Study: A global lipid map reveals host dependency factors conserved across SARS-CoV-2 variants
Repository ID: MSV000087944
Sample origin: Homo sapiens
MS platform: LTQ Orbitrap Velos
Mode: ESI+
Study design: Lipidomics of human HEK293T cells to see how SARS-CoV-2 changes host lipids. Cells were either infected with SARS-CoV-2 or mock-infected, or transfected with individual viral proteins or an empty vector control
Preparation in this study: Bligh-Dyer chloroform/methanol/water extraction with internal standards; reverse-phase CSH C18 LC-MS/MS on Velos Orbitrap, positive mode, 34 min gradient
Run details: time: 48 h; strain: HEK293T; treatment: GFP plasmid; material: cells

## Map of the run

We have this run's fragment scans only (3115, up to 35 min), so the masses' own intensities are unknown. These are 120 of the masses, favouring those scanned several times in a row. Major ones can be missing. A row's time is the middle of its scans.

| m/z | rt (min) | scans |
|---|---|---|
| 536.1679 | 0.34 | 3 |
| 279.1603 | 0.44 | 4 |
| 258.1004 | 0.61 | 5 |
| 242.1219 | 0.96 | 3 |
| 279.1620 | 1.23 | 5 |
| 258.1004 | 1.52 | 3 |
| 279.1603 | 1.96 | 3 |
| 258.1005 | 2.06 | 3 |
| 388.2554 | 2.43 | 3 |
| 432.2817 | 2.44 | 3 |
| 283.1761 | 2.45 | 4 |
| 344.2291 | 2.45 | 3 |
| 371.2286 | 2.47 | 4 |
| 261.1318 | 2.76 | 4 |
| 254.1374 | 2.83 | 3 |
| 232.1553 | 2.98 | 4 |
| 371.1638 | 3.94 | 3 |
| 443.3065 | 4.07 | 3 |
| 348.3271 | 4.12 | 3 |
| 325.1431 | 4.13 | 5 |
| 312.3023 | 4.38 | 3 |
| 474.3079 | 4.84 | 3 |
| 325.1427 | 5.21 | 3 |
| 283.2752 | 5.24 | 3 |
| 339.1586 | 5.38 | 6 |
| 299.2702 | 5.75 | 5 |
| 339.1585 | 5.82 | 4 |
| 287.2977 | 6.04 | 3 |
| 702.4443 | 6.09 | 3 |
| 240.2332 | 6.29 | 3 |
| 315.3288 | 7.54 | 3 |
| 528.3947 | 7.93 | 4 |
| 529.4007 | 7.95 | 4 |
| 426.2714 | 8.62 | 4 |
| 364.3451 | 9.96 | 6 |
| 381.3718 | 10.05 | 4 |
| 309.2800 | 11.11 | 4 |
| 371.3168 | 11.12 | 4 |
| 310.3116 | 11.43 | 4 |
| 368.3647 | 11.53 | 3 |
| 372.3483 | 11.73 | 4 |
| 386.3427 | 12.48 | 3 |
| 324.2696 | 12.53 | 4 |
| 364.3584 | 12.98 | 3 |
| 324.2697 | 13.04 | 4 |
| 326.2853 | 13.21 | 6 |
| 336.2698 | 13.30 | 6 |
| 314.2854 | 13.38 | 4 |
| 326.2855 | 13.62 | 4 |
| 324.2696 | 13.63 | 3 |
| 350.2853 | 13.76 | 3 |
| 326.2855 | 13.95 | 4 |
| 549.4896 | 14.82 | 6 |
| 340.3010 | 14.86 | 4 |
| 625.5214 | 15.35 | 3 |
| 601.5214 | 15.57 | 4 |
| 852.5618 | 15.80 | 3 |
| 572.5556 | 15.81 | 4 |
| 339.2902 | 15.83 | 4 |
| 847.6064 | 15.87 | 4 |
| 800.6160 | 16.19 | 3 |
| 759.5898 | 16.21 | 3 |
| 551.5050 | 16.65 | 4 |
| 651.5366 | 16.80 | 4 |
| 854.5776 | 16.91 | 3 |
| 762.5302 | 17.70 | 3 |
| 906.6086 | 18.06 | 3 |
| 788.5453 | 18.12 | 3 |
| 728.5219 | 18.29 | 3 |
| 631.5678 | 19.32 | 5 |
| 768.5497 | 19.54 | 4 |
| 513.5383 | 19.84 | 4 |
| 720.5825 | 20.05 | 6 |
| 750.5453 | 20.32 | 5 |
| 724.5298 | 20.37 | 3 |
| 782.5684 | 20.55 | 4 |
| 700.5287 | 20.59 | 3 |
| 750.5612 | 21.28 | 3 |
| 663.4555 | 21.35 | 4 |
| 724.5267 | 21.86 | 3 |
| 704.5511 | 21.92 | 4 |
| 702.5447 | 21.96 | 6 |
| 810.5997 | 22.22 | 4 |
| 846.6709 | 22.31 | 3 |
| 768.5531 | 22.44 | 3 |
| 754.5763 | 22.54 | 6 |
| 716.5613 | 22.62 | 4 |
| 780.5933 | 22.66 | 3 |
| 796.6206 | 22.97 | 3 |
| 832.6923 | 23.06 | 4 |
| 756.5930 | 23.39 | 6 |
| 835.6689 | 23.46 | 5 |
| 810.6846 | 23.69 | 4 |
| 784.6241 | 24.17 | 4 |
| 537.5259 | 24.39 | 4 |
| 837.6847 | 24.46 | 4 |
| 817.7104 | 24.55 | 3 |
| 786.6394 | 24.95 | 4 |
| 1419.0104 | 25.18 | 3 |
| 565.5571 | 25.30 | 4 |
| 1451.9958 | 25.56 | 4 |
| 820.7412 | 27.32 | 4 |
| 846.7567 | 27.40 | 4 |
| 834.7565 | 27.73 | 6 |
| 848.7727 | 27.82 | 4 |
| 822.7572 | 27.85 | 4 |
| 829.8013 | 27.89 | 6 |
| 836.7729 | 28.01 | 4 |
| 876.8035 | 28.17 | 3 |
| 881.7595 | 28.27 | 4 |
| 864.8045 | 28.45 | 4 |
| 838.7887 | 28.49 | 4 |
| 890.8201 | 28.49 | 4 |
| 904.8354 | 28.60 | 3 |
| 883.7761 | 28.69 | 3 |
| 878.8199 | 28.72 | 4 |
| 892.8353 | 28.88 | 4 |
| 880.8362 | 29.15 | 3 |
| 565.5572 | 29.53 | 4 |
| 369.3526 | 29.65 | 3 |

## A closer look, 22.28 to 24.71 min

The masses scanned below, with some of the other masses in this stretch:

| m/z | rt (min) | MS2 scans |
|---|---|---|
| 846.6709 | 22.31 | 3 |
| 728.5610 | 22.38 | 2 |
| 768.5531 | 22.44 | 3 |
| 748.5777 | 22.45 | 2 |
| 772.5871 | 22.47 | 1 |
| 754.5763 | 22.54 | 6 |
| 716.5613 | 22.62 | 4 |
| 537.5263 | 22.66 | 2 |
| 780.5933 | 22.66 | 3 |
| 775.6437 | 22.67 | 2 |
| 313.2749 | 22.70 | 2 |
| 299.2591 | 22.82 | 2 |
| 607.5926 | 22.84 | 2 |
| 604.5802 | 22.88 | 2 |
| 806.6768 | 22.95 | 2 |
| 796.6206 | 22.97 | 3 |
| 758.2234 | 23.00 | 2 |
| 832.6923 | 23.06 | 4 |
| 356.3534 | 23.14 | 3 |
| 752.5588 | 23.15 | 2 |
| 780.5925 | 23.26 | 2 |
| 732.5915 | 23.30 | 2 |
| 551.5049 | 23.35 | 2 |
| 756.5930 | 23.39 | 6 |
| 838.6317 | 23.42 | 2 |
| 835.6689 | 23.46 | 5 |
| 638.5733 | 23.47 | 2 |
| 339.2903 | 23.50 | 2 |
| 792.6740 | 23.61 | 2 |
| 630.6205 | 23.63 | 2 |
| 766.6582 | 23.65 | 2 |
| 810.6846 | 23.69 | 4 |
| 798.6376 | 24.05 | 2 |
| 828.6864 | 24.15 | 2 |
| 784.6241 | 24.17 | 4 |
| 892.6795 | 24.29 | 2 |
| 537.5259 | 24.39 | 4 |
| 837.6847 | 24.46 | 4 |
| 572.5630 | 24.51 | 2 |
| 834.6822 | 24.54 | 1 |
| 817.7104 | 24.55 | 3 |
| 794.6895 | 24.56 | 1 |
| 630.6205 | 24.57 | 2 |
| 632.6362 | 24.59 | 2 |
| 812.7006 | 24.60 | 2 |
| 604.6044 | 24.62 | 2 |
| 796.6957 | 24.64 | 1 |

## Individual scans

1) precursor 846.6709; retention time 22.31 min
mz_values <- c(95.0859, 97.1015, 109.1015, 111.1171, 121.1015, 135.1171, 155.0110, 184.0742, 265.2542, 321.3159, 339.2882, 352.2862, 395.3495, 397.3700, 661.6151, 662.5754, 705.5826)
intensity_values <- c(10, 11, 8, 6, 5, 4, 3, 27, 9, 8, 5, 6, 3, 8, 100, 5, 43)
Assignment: Fragments with one fitting formula: 111.1171 C8H15+, 109.1015 C8H13+, 97.1015 C7H13+, 95.0859 C7H11+.

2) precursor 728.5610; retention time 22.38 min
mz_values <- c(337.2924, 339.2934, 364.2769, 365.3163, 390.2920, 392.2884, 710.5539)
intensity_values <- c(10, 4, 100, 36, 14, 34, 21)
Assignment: Tentative composition C41H79NO7P+.
Assigned peaks: 390.2920 = C28H38O+•

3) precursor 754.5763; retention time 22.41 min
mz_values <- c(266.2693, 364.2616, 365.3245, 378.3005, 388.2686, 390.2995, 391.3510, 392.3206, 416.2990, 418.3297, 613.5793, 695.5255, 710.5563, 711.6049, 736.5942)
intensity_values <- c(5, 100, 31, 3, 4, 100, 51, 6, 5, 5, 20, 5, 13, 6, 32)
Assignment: Tentative composition C43H81NO7P+.

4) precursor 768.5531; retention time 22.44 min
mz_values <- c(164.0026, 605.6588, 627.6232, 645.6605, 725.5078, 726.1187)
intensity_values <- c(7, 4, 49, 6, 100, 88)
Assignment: The ion is C41H80NNaO8P+. A better scan would help confirm this. Some main peaks are unassigned, so the spectrum may be mixed.

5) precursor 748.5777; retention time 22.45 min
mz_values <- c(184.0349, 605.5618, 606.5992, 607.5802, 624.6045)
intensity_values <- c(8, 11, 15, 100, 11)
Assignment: Tentative composition C41H81NO8P+. The selected precursor is its M+2 isotope peak.

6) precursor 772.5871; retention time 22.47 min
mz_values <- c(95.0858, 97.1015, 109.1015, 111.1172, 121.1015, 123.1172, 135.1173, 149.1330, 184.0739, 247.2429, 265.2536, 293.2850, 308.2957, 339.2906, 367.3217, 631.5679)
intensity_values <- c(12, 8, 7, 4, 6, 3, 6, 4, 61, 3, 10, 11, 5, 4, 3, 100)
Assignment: The ion is C43H83NO8P+. Likely class: Glycerophospholipids.
Assigned peaks: 95.0858 = C7H11+; 97.1015 = C7H13+; 109.1015 = C8H13+; 121.1015 = C9H13+; 135.1173 = C10H15+; 184.0739 = C5H15NO4P+; 265.2536 = C18H33O+; 293.2850 = C20H37O+; 308.2957 = C20H38NO+; 631.5679 = C41H75O4+

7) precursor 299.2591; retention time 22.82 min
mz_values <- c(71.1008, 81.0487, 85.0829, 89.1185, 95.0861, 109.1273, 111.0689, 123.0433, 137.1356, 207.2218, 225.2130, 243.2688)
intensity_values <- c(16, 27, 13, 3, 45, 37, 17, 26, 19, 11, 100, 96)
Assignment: The ion is C18H35O3+. Some main peaks are unassigned, so the spectrum may be mixed.

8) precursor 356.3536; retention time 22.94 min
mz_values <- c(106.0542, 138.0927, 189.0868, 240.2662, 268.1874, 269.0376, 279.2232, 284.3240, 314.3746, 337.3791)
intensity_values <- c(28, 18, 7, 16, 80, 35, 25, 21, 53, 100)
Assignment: Tentative composition C22H46NO2+. Some main peaks are unassigned, so the spectrum may be mixed.

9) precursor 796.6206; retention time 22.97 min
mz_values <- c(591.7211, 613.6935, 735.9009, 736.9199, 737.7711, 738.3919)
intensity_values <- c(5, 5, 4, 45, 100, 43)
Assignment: Tentative composition C44H88NNaO7P+. A better scan would help confirm this. Some main peaks are unassigned, so the spectrum may be mixed.

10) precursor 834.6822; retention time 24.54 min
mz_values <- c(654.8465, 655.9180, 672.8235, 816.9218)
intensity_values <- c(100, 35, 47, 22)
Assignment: The ion is C48H93NNaO8+. This ion alone may not settle the call.

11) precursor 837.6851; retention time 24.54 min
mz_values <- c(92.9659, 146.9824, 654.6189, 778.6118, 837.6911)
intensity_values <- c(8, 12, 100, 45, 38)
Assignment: Likely the lipid SM 42:1;O2 (C47H95N2O6P, [M+Na]+).
Assigned peaks: 146.9824 = C2H5NaO4P+; 778.6118 = C44H86NNaO6P+ (C3H9N lost); 837.6911 = C47H95N2NaO6P+ precursor

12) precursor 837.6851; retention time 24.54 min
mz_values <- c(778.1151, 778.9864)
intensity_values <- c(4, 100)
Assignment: The ion is C47H95N2NaO6P+. A better scan would help confirm this.

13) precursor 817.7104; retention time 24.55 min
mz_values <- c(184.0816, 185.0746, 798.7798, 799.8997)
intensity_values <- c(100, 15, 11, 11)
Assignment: Tentative composition C47H96N2O6P+. The selected precursor is its M+2 isotope peak.

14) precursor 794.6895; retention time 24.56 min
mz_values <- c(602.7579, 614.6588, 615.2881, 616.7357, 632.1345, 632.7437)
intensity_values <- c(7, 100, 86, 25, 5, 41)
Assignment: Tentative composition C48H92NO7+. A better scan would help confirm this. Some main peaks are unassigned, so the spectrum may be mixed.

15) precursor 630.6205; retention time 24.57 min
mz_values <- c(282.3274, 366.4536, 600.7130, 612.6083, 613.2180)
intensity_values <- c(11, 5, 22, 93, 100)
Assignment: Reads as inorganic or metal-containing ion.

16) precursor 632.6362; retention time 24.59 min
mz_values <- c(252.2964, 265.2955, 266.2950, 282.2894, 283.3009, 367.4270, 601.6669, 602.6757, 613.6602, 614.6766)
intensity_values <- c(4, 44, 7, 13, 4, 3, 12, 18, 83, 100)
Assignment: Tentative composition C42H82NO2+. A better scan would help confirm this. Some main peaks are unassigned, so the spectrum may be mixed.

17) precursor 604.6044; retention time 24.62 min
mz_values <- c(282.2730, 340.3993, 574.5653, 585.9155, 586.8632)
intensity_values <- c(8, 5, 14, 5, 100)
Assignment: The ion is C40H78NO2+. A better scan would help confirm this. Some main peaks are unassigned, so the spectrum may be mixed.

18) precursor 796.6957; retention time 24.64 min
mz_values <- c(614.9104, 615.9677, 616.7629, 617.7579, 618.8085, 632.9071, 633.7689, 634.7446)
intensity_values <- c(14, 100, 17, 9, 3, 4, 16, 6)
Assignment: Tentative composition C48H92NO7+. The selected precursor is its M+2 isotope peak.

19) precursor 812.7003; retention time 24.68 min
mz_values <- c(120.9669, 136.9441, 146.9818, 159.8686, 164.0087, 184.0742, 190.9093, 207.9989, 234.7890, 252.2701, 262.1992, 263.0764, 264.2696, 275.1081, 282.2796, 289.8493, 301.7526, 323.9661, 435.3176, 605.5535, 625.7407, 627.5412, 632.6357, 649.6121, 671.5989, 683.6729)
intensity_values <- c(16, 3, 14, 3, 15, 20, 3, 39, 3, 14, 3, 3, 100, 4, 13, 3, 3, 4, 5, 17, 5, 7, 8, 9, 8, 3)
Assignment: [M+H]+ of HexCer 18:1;O2/24:0, C48H93NO8 (rule-based lipid annotation).
Assigned peaks: 252.2701 = C17H34N+; 264.2696 = C18H34N+; 282.2796 = C18H36NO+; 605.5535 = C39H73O4+; 632.6357 = C42H82NO2+

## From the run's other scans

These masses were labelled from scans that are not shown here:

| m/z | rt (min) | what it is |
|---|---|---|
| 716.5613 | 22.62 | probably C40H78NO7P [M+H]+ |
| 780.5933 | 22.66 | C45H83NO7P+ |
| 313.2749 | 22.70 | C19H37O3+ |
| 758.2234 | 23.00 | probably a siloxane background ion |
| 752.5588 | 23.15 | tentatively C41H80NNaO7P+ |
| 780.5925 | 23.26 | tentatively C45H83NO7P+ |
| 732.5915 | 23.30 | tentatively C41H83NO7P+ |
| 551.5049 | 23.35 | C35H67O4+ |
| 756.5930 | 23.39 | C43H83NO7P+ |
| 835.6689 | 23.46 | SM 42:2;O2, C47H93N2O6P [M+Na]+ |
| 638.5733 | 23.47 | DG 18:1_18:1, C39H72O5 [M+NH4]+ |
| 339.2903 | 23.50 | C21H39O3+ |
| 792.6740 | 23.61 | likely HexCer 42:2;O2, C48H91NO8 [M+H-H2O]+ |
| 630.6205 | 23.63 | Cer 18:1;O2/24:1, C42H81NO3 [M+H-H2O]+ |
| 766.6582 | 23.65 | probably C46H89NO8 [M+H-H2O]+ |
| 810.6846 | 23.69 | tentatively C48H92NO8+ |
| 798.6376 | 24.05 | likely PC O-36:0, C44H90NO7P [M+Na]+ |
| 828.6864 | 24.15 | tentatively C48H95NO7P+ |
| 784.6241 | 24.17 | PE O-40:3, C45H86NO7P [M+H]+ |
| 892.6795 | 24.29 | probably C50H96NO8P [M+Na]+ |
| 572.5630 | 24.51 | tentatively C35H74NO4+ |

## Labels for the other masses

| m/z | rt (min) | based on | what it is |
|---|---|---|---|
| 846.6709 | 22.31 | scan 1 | unlabelled |
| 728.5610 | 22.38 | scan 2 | tentatively C41H79NO7P+ |
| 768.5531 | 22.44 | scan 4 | probably C41H80NNaO8P+ (the spectrum may be mixed) |
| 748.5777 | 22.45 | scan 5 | perhaps an isotope peak of C41H81NO8P+ |
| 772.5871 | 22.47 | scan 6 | C43H83NO8P+ |
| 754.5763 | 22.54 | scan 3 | tentatively C43H81NO7P+ |
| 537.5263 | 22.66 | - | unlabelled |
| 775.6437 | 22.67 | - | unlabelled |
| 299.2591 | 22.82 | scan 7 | probably C18H35O3+ (the spectrum may be mixed) |
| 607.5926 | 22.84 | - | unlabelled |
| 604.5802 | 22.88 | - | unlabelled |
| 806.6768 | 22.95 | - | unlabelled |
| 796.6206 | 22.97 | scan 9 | tentatively C44H88NNaO7P+ (the spectrum may be mixed) |
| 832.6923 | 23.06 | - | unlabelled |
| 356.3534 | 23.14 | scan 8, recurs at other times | tentatively C22H46NO2+ (the spectrum may be mixed) (perhaps background, or a peak's tail) |
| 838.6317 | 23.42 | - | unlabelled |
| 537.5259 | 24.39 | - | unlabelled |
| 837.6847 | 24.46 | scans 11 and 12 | likely SM 42:1;O2, C47H95N2O6P [M+Na]+ |
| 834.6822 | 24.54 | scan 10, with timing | probably [M+Na]+ of the molecule that gives 812.7006 (HexCer 18:1;O2/24:0) |
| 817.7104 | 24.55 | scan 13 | perhaps an isotope peak of C47H96N2O6P+ |
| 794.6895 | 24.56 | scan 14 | tentatively C48H92NO7+ (the spectrum may be mixed) |
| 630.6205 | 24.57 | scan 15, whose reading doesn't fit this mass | unlabelled |
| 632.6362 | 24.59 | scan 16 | tentatively C42H82NO2+ (the spectrum may be mixed) |
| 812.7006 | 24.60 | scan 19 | HexCer 18:1;O2/24:0, C48H93NO8 [M+H]+ |
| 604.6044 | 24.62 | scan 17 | probably C40H78NO2+ (the spectrum may be mixed) |
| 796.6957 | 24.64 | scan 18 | perhaps an isotope peak of C48H92NO7+ |

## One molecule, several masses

- At 24.60 min, 2 masses probably come from one molecule, HexCer 18:1;O2/24:0 (C48H93NO8): 812.7006 [M+H]+ and 834.6822 [M+Na]+.